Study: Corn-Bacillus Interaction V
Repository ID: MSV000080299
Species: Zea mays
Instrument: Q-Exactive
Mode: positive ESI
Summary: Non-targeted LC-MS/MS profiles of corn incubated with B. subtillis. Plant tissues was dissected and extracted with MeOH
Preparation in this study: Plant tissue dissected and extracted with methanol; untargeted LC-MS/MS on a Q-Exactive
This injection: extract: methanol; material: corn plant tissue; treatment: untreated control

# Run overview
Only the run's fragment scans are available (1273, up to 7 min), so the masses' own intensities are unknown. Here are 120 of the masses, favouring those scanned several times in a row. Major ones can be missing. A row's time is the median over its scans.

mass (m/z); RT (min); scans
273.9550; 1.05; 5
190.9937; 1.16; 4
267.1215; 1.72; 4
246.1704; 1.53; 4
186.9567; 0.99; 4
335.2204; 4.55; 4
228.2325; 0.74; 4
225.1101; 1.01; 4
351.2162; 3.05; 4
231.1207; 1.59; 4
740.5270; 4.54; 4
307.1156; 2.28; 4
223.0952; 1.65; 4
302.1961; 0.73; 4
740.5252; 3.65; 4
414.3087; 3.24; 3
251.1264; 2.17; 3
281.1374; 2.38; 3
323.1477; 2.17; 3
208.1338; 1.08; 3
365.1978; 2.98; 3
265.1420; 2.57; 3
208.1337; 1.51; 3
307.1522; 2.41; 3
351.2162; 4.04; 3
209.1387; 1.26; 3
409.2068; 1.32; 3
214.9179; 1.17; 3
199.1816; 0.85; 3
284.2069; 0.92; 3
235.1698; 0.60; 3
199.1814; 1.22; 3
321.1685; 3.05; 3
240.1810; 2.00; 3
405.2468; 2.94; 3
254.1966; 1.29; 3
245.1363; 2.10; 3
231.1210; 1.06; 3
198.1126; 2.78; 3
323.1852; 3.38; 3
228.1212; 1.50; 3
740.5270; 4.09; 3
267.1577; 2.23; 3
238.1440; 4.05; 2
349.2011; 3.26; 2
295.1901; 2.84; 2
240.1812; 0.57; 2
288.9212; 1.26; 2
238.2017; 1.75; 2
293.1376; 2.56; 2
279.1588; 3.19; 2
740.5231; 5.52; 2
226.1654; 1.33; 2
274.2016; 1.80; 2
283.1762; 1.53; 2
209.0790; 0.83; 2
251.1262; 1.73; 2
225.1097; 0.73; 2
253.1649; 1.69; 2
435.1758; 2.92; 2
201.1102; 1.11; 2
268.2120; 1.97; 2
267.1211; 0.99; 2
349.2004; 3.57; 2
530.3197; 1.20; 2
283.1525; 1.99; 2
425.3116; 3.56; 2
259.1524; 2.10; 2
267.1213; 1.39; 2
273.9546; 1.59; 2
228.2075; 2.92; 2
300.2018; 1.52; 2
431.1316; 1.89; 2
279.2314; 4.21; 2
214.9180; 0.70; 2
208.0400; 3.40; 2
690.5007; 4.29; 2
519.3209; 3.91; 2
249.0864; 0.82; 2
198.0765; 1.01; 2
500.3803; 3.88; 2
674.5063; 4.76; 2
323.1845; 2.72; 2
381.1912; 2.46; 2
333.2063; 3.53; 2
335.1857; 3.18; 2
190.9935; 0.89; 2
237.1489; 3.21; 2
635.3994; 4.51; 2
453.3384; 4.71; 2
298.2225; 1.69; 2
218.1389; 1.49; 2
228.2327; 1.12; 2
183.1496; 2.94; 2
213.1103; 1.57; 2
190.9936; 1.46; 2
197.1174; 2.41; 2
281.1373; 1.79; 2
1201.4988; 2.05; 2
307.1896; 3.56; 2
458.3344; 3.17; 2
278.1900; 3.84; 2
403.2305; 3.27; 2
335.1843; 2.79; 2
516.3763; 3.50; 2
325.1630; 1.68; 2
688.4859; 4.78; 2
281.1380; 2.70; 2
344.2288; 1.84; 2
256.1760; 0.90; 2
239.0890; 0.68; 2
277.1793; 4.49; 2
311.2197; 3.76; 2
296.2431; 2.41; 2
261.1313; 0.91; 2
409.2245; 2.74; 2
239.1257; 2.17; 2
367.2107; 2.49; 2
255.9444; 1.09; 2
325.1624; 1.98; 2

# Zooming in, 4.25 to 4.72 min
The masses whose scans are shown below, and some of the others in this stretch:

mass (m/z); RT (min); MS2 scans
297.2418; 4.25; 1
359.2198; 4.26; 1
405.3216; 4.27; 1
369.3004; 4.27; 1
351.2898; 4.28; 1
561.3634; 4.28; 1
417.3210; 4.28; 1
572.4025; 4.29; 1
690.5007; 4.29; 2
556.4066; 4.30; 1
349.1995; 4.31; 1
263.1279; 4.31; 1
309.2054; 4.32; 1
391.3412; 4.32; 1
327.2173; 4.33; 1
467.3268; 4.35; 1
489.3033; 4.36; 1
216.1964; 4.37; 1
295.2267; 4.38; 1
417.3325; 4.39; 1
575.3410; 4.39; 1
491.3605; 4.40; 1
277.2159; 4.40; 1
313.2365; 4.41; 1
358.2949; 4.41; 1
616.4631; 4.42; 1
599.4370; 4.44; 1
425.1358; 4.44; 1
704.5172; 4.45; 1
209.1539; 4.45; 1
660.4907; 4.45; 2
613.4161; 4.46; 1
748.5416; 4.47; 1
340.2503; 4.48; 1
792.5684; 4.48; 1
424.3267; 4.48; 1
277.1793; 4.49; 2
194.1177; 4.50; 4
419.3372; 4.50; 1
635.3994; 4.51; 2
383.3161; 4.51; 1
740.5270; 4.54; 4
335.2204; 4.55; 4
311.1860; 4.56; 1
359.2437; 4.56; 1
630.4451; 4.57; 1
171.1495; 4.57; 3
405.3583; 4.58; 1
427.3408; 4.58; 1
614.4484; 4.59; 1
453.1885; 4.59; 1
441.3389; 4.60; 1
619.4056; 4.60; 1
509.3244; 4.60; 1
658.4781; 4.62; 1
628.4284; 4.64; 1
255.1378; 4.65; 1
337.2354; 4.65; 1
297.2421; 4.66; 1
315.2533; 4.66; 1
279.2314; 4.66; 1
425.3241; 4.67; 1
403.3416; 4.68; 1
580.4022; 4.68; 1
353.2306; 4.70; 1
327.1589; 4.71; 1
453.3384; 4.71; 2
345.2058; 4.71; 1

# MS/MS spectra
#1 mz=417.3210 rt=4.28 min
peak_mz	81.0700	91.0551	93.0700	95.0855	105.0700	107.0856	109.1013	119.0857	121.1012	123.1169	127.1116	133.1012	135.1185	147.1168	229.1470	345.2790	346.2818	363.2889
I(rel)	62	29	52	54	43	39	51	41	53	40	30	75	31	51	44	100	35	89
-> Best ion formula, uncertain: C23H45O6+.
Peaks:
  363.2889 C23H39O3+ loss of 3 H2O
  345.2790 C23H37O2+
  147.1168 C11H15+
  133.1012 C10H13+
  127.1116 C8H15O+
  123.1169 C9H15+
  121.1012 C9H13+
  119.0857 C9H11+
  109.1013 C8H13+
  107.0856 C8H11+
  105.0700 C8H9+
  95.0855 C7H11+
  93.0700 C7H9+
  91.0551 C7H7+
  81.0700 C6H9+

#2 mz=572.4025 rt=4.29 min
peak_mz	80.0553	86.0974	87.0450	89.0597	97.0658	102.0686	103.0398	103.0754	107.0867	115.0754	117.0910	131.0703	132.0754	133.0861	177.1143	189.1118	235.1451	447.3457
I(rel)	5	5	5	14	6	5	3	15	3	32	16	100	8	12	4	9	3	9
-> Likely formula C27H54O11 ([M+NH4]+, ion C27H58NO11+). This scan alone may not settle the call.
Peaks:
  189.1118 C9H17O4+
  133.0861 C6H13O3+
  131.0703 C6H11O3+
  117.0910 C6H13O2+
  115.0754 C6H11O2+
  103.0754 C5H11O2+
  97.0658 C6H9O+
  89.0597 C4H9O2+
  87.0450 C4H7O2+

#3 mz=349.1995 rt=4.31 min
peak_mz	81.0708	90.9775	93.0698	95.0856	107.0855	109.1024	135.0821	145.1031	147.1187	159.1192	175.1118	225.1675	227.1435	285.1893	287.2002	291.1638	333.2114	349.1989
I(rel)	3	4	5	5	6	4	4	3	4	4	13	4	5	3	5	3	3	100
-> Likely formula C20H28O5 ([M+H]+, ion C20H29O5+).
Peaks:
  349.1989 C20H29O5+ (precursor)
  287.2002 C19H27O2+ loss of CH2O3
  227.1435 C16H19O+ loss of C4H10O4
  175.1118 C12H15O+ loss of C8H14O4
  109.1024 C8H13+
  107.0855 C8H11+
  95.0856 C7H11+
  93.0698 C7H9+
  81.0708 C6H9+

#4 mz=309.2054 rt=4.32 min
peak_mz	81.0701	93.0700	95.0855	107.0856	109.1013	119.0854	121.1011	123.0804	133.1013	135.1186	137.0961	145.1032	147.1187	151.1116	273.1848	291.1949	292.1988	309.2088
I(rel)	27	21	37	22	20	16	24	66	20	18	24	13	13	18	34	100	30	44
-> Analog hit: FA 18:2;O3 | [M+H-2H2O]+ | delta +15.9949 | +O. 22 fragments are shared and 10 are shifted. That gives C18H29O4+. The link is tentative.
Peaks:
  309.2088 C18H29O4+ (precursor)
  291.1949 C18H27O3+ loss of H2O
  273.1848 C18H25O2+ loss of 2 H2O
  151.1116 C10H15O+ loss of C8H14O3
  137.0961 C9H13O+ loss of C9H16O3
  133.1013 C10H13+ loss of C8H16O4
  123.0804 C8H11O+ loss of C10H18O3
  121.1011 C9H13+ loss of C9H16O4
  119.0854 C9H11+ loss of C9H18O4
  109.1013 C8H13+
  107.0856 C8H11+
  95.0855 C7H11+
  93.0700 C7H9+
  81.0701 C6H9+

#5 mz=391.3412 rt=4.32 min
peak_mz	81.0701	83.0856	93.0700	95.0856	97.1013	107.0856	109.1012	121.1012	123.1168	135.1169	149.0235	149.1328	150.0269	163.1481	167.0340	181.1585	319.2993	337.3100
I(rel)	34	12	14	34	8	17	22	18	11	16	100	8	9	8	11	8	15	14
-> Mass differences fit 3 H2O to 337.3100. Low-mass fragments fit 163.1481 C12H19+, 149.1328 C11H17+, 135.1169 C10H15+, 123.1168 C9H15+, 121.1012 C9H13+, 109.1012 C8H13+, 107.0856 C8H11+, 97.1013 C7H13+, 95.0856 C7H11+, 93.0700 C7H9+, 83.0856 C6H11+, 81.0701 C6H9+. Formula: undetermined. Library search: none.

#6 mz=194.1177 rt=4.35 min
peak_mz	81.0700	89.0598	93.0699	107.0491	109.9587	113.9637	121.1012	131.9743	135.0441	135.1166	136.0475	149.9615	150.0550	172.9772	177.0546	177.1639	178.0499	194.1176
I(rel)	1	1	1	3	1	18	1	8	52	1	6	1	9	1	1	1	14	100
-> Likely formula C11H15NO2 ([M+H]+, ion C11H16NO2+).
Peaks:
  194.1176 C11H16NO2+ (precursor)
  150.0550 C8H8NO2+ loss of C3H8
  135.0441 C8H7O2+ loss of C3H9N
  107.0491 C7H7O+ loss of C4H9NO

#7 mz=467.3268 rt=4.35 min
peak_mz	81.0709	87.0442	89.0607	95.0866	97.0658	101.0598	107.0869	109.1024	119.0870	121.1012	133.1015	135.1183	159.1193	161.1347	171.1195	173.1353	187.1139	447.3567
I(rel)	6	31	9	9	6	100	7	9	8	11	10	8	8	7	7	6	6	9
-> Low-mass fragments fit 133.1015 C10H13+, 121.1012 C9H13+, 109.1024 C8H13+, 107.0869 C8H11+, 97.0658 C6H9O+, 95.0866 C7H11+, 89.0607 C4H9O2+, 87.0442 C4H7O2+, 81.0709 C6H9+. Formula: undetermined. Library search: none.

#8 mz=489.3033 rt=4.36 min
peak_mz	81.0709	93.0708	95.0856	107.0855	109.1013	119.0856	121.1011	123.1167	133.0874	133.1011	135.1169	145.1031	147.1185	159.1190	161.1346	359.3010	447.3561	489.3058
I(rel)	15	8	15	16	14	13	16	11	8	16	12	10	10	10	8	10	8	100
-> Low-mass fragments fit 135.1169 C10H15+, 133.1011 C10H13+, 123.1167 C9H15+, 121.1011 C9H13+, 119.0856 C9H11+, 109.1013 C8H13+, 107.0855 C8H11+, 95.0856 C7H11+, 93.0708 C7H9+, 81.0709 C6H9+. Formula: undetermined. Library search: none.

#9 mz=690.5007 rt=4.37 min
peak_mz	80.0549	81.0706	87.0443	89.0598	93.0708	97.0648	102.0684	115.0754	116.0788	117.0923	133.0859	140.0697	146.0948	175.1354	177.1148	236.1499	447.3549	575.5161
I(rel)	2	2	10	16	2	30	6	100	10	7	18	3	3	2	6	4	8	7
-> Likely formula C33H68O13 ([M+NH4]+, ion C33H72NO13+). Likely class: Organooxygen compounds. This scan alone may not settle the call.
Peaks:
  236.1499 C10H22NO5+
  133.0859 C6H13O3+
  117.0923 C6H13O2+
  115.0754 C6H11O2+
  97.0648 C6H9O+
  89.0598 C4H9O2+
  87.0443 C4H7O2+

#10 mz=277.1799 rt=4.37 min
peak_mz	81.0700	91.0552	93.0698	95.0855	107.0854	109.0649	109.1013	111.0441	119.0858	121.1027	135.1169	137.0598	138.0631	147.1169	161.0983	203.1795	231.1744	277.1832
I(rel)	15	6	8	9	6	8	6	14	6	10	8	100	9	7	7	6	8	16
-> The ion is C17H25O3+. This scan alone may not settle the call.
Peaks:
  231.1744 C16H23O+ loss of CH2O2
  203.1795 C15H23+ loss of C2H2O3
  147.1169 C11H15+ loss of C6H10O3
  137.0598 C8H9O2+ loss of C9H16O
  135.1169 C10H15+ loss of C7H10O3
  119.0858 C9H11+ loss of C8H14O3
  111.0441 C6H7O2+ loss of C11H18O
  109.1013 C8H13+ loss of C9H12O3
  109.0649 C7H9O+ loss of C10H16O2
  107.0854 C8H11+ loss of C9H14O3
  95.0855 C7H11+ loss of C10H14O3
  93.0698 C7H9+ loss of C10H16O3
  91.0552 C7H7+ loss of C10H18O3
  81.0700 C6H9+ loss of C11H16O3
Candidates for C17H24O3 [M+H]+, with the chance of each:
  Onchidal, C=C1CCCC(C)(C)C1CC=C(C=O)C=COC(C)=O, p=10%
  (3-formyl-7,11-dimethyldodeca-1,3,6,10-tetraenyl) acetate, CC(=O)OC=CC(C=O)=CCC=C(C)CCC=C(C)C, p=4%
  CC(=O)OC=CC(C=O)=CCC1C(C)=CCCC1(C)C, p=3%
  something else, p=83%

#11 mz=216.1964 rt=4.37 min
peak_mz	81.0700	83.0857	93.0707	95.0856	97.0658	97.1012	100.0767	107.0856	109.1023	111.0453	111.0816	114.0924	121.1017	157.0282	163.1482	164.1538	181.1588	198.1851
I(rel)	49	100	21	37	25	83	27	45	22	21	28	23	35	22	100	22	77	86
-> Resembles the [M+H]+ spectrum of 3-hydroxylauric acid (CCCCCCCCCC(O)CC(=O)O, m/z 217.1798); the precursor differs by +HN -O. (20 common, 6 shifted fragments) Likely C12H25NO2, observed as [M+H]+. Probably O replaced by NH (such as acid to amide); the site is not known. The scaffold is a hypothesis.
Peaks:
  198.1851 C12H24NO+ loss of H2O
  181.1588 C12H21O+ loss of H2O + NH3
  163.1482 C12H19+ loss of 2 H2O + NH3
  121.1017 C9H13+
  114.0924 C6H12NO+ loss of C6H14O
  111.0816 C7H11O+
  109.1023 C8H13+
  107.0856 C8H11+
  100.0767 C5H10NO+ loss of C7H16O
  97.1012 C7H13+ loss of C5H13NO2
  97.0658 C6H9O+
  95.0856 C7H11+
  93.0707 C7H9+
  83.0857 C6H11+ loss of C6H15NO2
  81.0700 C6H9+

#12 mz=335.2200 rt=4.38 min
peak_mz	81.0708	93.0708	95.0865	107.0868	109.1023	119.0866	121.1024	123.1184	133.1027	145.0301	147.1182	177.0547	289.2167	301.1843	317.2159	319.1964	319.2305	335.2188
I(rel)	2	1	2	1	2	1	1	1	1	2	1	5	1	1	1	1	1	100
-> The ion is C18H32NaO4+. Another ion of the same compound would help confirm this.

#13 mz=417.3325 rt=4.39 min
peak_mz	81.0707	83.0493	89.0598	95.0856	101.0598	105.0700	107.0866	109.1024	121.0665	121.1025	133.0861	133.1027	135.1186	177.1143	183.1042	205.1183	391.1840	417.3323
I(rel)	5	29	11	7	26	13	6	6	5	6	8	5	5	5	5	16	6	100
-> Low-mass fragments fit 121.1025 C9H13+, 109.1024 C8H13+, 107.0866 C8H11+, 105.0700 C8H9+, 95.0856 C7H11+, 89.0598 C4H9O2+, 81.0707 C6H9+. Candidate ion formulas, none certain: C22H45N2O5+ 0.27. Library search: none.

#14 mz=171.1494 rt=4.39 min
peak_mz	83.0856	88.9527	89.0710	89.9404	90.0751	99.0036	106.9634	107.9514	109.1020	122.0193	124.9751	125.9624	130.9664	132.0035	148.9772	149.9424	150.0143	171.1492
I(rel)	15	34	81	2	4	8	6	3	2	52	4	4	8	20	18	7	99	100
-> Best ion formula, uncertain: C9H19N2O+. This spectrum alone may not be enough to confirm it. Much of the strong signal is not assigned to this ion.

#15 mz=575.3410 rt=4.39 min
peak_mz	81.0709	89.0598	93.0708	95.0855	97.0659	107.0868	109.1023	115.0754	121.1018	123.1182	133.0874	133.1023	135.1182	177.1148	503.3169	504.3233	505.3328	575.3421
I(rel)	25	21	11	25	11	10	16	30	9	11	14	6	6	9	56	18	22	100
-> Low-mass fragments fit 135.1182 C10H15+, 133.1023 C10H13+, 123.1182 C9H15+, 121.1018 C9H13+, 109.1023 C8H13+, 107.0868 C8H11+, 97.0659 C6H9O+, 95.0855 C7H11+, 93.0708 C7H9+, 89.0598 C4H9O2+, 81.0709 C6H9+. Formula: undetermined. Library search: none.

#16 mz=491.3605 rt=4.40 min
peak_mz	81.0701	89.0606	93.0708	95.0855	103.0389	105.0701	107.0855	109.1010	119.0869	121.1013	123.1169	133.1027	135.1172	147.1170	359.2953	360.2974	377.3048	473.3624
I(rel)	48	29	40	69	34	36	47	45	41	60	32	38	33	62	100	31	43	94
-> Low-mass fragments fit 147.1170 C11H15+, 135.1172 C10H15+, 123.1169 C9H15+, 121.1013 C9H13+, 109.1010 C8H13+, 107.0855 C8H11+, 105.0701 C8H9+, 103.0389 C4H7O3+, 95.0855 C7H11+, 93.0708 C7H9+, 89.0606 C4H9O2+, 81.0701 C6H9+. Formula: undetermined. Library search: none.

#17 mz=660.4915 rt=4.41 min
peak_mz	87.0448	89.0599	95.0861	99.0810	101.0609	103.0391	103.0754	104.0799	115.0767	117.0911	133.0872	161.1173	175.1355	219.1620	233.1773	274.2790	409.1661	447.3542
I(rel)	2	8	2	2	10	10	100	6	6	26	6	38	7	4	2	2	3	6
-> Likely formula C32H66O12 ([M+NH4]+, ion C32H70NO12+). Likely class: Organooxygen compounds.
Peaks:
  161.1173 C8H17O3+
  133.0872 C6H13O3+
  117.0911 C6H13O2+
  115.0767 C6H11O2+
  103.0754 C5H11O2+
  103.0391 C4H7O3+
  101.0609 C5H9O2+
  89.0599 C4H9O2+
Candidates for C32H66O12 [M+NH4]+, with the chance of each:
  CC(O)COC(C)COC(C)COC(C)COC(C)COC(C)COC(C)COC(C)COC(C)COC(C)COCCO (in silico), p=8%
  CC(CO)OCC(C)OCC(C)OCC(C)OCC(C)OCC(C)OCC(C)OCC(C)OCC(C)OCC(C)OCCO (in silico), p=4%
  CCOCC(O)COC(C)COC(C)COC(C)COC(C)COC(C)COC(C)COC(C)COC(C)COC(C)CO, p=4%
  COCCOCCOC(C)COC(C)COC(C)COC(C)COC(C)COC(C)COC(C)COC(C)COCCOC (in silico), p=3%
  something else, p=81%

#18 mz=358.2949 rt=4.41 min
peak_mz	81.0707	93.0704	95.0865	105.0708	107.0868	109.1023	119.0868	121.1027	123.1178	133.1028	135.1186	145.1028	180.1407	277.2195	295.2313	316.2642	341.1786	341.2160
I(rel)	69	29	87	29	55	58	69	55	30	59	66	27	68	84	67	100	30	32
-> Best ion formula, uncertain: C20H40NO4+. This scan alone may not settle the call. Much of the strong signal is not assigned to this ion.

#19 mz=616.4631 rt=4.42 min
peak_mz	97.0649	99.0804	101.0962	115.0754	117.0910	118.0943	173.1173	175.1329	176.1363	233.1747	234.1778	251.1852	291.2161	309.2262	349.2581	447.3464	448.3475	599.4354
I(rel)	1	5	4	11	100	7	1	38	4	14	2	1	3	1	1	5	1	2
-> [M+NH4]+ of C30H62O11: PPG (10), CC(O)COC(C)COC(C)COC(C)COC(C)COC(C)COC(C)COC(C)COC(C)COC(C)CO, or an isomer much like it. Likely class: Organooxygen compounds.
Peaks:
  233.1747 C12H25O4+
  175.1329 C9H19O3+
  117.0910 C6H13O2+
  115.0754 C6H11O2+
  99.0804 C6H11O+
Candidates for C30H62O11 [M+NH4]+, with the chance of each:
  PPG (10), CC(O)COC(C)COC(C)COC(C)COC(C)COC(C)COC(C)COC(C)COC(C)COC(C)CO, p=48%
  CC(O)COC(C)COC(C)COC(C)COC(C)COCC(C)OCC(C)OCC(C)OCC(C)OCC(C)O, p=10%
  something else, p=42%

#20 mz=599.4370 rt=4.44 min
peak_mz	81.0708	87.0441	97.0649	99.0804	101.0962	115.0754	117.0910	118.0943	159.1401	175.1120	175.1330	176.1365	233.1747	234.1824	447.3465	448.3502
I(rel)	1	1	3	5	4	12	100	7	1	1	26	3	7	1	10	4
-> Appears at about the same time as scan 19, and the two masses fit one molecule, C30H62O11, as [M+NH4]+ there and [M+H]+ here. [M+H]+ of C30H62O11; best candidate, uncertain: PPG (10), CC(O)COC(C)COC(C)COC(C)COC(C)COC(C)COC(C)COC(C)COC(C)COC(C)CO. Likely class: Organooxygen compounds.
Peaks:
  233.1747 C12H25O4+
  175.1330 C9H19O3+
  117.0910 C6H13O2+
  115.0754 C6H11O2+
  99.0804 C6H11O+
Candidates for C30H62O11 [M+H]+, with the chance of each:
  PPG (10), CC(O)COC(C)COC(C)COC(C)COC(C)COC(C)COC(C)COC(C)COC(C)COC(C)CO, p=51%
  CC(O)COC(C)COC(C)COC(C)COC(C)COCC(C)OCC(C)OCC(C)OCC(C)OCC(C)O, p=9%
  something else, p=40%

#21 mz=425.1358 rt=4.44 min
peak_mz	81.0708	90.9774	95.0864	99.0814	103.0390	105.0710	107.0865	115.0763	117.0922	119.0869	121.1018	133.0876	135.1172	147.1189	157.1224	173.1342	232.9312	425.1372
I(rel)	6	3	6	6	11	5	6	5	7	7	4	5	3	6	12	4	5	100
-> Best ion formula, uncertain: C20H27KNaO6+. Another ion of the same compound would help confirm this.
Peaks:
  425.1372 C20H27KNaO6+ (precursor)
  157.1224 C9H17O2+
  135.1172 C10H15+
  121.1018 C9H13+
  119.0869 C9H11+
  117.0922 C6H13O2+
  115.0763 C6H11O2+
  107.0865 C8H11+
  105.0710 C8H9+
  103.0390 C4H7O3+
  99.0814 C6H11O+
  95.0864 C7H11+
  81.0708 C6H9+

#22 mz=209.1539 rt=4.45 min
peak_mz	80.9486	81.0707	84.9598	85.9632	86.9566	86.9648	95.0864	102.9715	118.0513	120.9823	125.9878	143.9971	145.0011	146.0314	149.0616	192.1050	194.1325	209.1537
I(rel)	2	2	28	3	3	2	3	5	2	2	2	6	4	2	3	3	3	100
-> Best ion formula, uncertain: C13H21O2+. Another ion of the same compound would help confirm this.

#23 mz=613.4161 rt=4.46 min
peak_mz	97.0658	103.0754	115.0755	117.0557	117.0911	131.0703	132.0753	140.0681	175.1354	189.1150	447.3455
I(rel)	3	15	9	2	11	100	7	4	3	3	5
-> Likely formula C30H60O12 ([M+H]+, ion C30H61O12+).
Peaks:
  447.3455 C28H47O4+
  131.0703 C6H11O3+
  117.0911 C6H13O2+
  115.0755 C6H11O2+
  103.0754 C5H11O2+
Candidates for C30H60O12 [M+H]+, with the chance of each:
  CC(O)COC(C)COC(C)COC(C)COC(C)COC(C)COC(C)COC(C)COC(C)COC(C)C(=O)O (in silico), p=14%
  CC(O)COC(C)COC(C)COC(C)COC(C)COC(C)COC(C)COC(C)COC(C)COCCC(=O)O, p=12%
  something else, p=74%

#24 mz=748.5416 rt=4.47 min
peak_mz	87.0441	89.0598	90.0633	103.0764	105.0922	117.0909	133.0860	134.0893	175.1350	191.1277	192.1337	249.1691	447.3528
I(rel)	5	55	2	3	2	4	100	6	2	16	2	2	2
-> Best ion formula, uncertain: C36H78NO14+. Likely class: Organooxygen compounds.
Peaks:
  191.1277 C9H19O4+
  133.0860 C6H13O3+
  117.0909 C6H13O2+
  89.0598 C4H9O2+
  87.0441 C4H7O2+

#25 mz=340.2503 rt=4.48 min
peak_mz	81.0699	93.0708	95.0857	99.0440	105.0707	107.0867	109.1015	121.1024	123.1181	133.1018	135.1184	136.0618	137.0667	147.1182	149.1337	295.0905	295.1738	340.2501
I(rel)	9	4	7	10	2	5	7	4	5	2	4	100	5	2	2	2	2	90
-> Candidate ion formulas, none certain: C19H34NO4+ 0.59. Assuming C19H34NO4+: fragment formulas: 123.1181 C9H15+, 121.1024 C9H13+, 109.1015 C8H13+, 107.0867 C8H11+, 99.0440 C5H7O2+, 95.0857 C7H11+, 93.0708 C7H9+, 81.0699 C6H9+. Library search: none.

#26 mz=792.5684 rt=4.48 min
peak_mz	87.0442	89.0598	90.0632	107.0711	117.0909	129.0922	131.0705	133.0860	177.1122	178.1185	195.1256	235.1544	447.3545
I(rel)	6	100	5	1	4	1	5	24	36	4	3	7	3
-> Low-mass fragments fit 89.0598 C4H9O2+, 87.0442 C4H7O2+. Formula: undetermined. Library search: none.

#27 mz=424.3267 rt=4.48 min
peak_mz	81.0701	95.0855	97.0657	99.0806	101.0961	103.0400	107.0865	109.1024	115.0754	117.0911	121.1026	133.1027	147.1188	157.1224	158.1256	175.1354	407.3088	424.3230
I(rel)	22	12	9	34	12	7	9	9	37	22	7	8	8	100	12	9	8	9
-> [M+NH4]+ of C21H42O7; best candidate, uncertain: C=CCOCC(C)OCC(C)OCC(C)OCC(C)OCC(C)OCC(C)O. Likely class: Organooxygen compounds.
Peaks:
  424.3230 C21H46NO7+ (precursor)
  157.1224 C9H17O2+
  117.0911 C6H13O2+
  115.0754 C6H11O2+
  109.1024 C8H13+
  107.0865 C8H11+
  103.0400 C4H7O3+
  101.0961 C6H13O+
  99.0806 C6H11O+
  97.0657 C6H9O+
  95.0855 C7H11+
  81.0701 C6H9+
Candidates for C21H42O7 [M+NH4]+, with the chance of each:
  C=CCOCC(C)OCC(C)OCC(C)OCC(C)OCC(C)OCC(C)O, p=58%
  something else, p=42%

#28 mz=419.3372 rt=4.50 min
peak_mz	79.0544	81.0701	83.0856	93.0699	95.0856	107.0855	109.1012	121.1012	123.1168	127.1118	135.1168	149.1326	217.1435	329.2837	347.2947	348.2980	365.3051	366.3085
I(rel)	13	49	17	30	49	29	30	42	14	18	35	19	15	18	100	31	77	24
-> Mass differences fit 3 H2O to 365.3051. Low-mass fragments fit 149.1326 C11H17+, 135.1168 C10H15+, 123.1168 C9H15+, 121.1012 C9H13+, 109.1012 C8H13+, 107.0855 C8H11+, 95.0856 C7H11+, 93.0699 C7H9+, 83.0856 C6H11+, 81.0701 C6H9+, 79.0544 C6H7+. Candidate ion formulas, none certain: C23H47O6+ 0.34; C24H43N4O2+ 0.10. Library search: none.

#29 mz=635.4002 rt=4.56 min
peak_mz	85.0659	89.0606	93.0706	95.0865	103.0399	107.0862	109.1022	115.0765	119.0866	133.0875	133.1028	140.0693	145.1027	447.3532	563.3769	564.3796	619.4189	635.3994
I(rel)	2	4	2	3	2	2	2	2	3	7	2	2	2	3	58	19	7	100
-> Elutes with scan 23, and together they fit one molecule, C30H60O12, as [M+H]+ there and [M+Na]+ here. So this ion is probably C30H60NaO12+.
Peaks:
  635.3994 C30H60NaO12+ (precursor)
  119.0866 C9H11+
  107.0862 C8H11+
  103.0399 C4H7O3+
  95.0865 C7H11+
  89.0606 C4H9O2+

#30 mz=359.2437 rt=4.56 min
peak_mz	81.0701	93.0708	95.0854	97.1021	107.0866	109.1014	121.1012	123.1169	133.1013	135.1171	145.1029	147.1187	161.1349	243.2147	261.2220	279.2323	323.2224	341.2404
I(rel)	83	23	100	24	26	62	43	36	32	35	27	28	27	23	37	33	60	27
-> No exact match. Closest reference: 8-hydroxy-8-(3-octyloxiran-2-yl)octanoic acid, CCCCCCCCC1OC1C(O)CCCCCCC(=O)O ([M+H]+ 315.2530), shifted by +43.9898 (+CO2). (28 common, 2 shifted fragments) That gives C19H34O6 ([M+H]+). The link is tentative.
Peaks:
  323.2224 C19H31O4+ loss of 2 H2O
  279.2323 C18H31O2+ loss of CH4O4
  261.2220 C18H29O+
  135.1171 C10H15+
  123.1169 C9H15+
  121.1012 C9H13+
  109.1014 C8H13+
  107.0866 C8H11+
  97.1021 C7H13+
  95.0854 C7H11+
  93.0708 C7H9+
  81.0701 C6H9+

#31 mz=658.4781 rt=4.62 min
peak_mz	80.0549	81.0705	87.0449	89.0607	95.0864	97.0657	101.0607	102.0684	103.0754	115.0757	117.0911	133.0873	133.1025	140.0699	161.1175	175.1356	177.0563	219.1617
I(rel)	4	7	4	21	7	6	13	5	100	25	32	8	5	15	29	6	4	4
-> Low-mass fragments fit 101.0607 C5H9O2+, 97.0657 C6H9O+, 95.0864 C7H11+, 89.0607 C4H9O2+, 81.0705 C6H9+. Formula: undetermined. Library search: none.

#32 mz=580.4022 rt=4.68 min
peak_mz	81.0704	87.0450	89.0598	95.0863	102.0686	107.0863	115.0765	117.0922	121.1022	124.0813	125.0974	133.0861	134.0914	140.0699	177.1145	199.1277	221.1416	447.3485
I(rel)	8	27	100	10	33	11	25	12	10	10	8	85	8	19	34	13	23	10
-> Low-mass fragments fit 125.0974 C8H13O+, 121.1022 C9H13+, 117.0922 C6H13O2+, 115.0765 C6H11O2+, 107.0863 C8H11+, 95.0863 C7H11+, 89.0598 C4H9O2+, 87.0450 C4H7O2+, 81.0704 C6H9+. Formula: undetermined. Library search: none.

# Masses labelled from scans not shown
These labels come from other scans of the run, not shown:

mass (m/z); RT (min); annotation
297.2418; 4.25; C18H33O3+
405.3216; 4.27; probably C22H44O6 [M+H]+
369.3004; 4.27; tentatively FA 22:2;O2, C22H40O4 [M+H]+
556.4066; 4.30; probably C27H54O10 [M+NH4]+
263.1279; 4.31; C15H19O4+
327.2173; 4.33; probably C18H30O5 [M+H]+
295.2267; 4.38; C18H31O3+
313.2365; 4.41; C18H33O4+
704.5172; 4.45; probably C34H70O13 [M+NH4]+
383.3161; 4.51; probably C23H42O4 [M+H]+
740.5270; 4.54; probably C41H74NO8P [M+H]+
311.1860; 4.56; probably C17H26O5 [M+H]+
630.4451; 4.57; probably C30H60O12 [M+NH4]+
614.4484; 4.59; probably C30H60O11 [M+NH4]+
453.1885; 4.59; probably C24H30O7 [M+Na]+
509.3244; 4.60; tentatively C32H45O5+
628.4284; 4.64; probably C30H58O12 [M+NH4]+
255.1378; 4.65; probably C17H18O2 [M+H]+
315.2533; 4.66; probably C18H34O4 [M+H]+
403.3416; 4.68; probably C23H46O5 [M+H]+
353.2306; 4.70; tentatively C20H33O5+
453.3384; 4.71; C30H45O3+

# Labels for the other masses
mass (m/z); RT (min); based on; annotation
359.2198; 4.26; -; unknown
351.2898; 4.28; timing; probably [M+H-H2O]+ of the molecule that gives 369.3004 (tentatively FA 22:2;O2)
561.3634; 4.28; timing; probably [M+Na]+ of the molecule that gives 556.4066 (C27H54O10)
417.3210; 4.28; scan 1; tentatively C23H45O6+
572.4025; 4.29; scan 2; probably C27H54O11 [M+NH4]+
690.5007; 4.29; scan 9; probably C33H68O13 [M+NH4]+
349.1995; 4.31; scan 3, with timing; probably C20H28O5 [M+H]+, though it may just be [M+Na]+ of the molecule that gives 327.2173 (C18H30O5)
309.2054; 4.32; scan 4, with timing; probably [M+H-H2O]+ of the molecule that gives 327.2173 (C18H30O5)
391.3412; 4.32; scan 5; unknown
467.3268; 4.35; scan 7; unknown
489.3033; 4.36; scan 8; unknown
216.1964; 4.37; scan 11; probably C12H25NO2 [M+H]+
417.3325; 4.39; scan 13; unknown
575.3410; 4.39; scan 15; unknown
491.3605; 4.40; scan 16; unknown
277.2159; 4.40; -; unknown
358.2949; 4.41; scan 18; tentatively C20H40NO4+ (the spectrum may be mixed)
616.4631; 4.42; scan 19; PPG (10) or an isomer, C30H62O11 [M+NH4]+, usually a lab contaminant
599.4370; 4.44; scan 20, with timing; probably [M+H]+ of the molecule that gives 616.4631 (PPG (10) or an isomer), usually a lab contaminant
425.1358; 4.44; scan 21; tentatively C20H27KNaO6+
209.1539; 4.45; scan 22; tentatively C13H21O2+
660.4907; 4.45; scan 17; probably C32H66O12 [M+NH4]+
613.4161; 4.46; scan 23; probably C30H60O12 [M+H]+
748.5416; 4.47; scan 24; tentatively C36H78NO14+
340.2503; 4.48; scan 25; unknown
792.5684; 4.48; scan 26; unknown
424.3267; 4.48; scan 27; tentatively C=CCOCC(C)OCC(C)OCC(C)OCC(C)OCC(C)OCC(C)O, C21H42O7 [M+NH4]+, usually a lab contaminant
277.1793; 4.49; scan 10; probably C17H25O3+
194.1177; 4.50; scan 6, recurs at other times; probably C11H15NO2 [M+H]+ (perhaps background, or a peak's tail)
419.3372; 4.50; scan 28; unknown
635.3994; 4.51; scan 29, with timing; probably [M+Na]+ of the molecule that gives 613.4161 (C30H60O12)
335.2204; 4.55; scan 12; probably C18H32NaO4+
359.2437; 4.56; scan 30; probably C19H34O6 [M+H]+
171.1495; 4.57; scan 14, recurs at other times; tentatively C9H19N2O+ (the spectrum may be mixed) (perhaps background, or a peak's tail)
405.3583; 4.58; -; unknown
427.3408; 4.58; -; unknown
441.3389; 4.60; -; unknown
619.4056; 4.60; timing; probably [M+Na]+ of the molecule that gives 614.4484 (C30H60O11)
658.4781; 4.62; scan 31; unknown
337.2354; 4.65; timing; probably [M+Na]+ of the molecule that gives 315.2533 (C18H34O4)
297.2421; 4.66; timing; probably [M+H-H2O]+ of the molecule that gives 315.2533 (C18H34O4)
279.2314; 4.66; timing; probably [M+H-2H2O]+ of the molecule that gives 315.2533 (C18H34O4)
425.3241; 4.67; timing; probably [M+Na]+ of the molecule that gives 403.3416 (C23H46O5)
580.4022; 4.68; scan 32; unknown
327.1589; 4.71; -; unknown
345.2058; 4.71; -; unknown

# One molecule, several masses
- At 4.27 min, 2 masses probably come from one molecule, tentatively FA 22:2;O2 (C22H40O4): 369.3004 [M+H]+ and 351.2898 [M+H-H2O]+.
- At 4.30 min, 2 masses probably come from one molecule, C27H54O10: 556.4066 [M+NH4]+ and 561.3634 [M+Na]+.
- At 4.33 min, 2 masses probably come from one molecule, C18H30O5: 327.2173 [M+H]+ and 309.2054 [M+H-H2O]+.
- At 4.42 min, 2 masses probably come from one molecule, PPG (10) or an isomer (C30H62O11), usually a lab contaminant: 616.4631 [M+NH4]+ and 599.4370 [M+H]+.
- At 4.46 min, 2 masses probably come from one molecule, C30H60O12: 613.4161 [M+H]+ and 635.3994 [M+Na]+.
- At 4.59 min, 2 masses probably come from one molecule, C30H60O11: 614.4484 [M+NH4]+ and 619.4056 [M+Na]+.
- At 4.66 min, 4 masses probably come from one molecule, C18H34O4: 315.2533 [M+H]+, 337.2354 [M+Na]+, 297.2421 [M+H-H2O]+ and 279.2314 [M+H-2H2O]+.
- At 4.68 min, 2 masses probably come from one molecule, C23H46O5: 403.3416 [M+H]+ and 425.3241 [M+Na]+.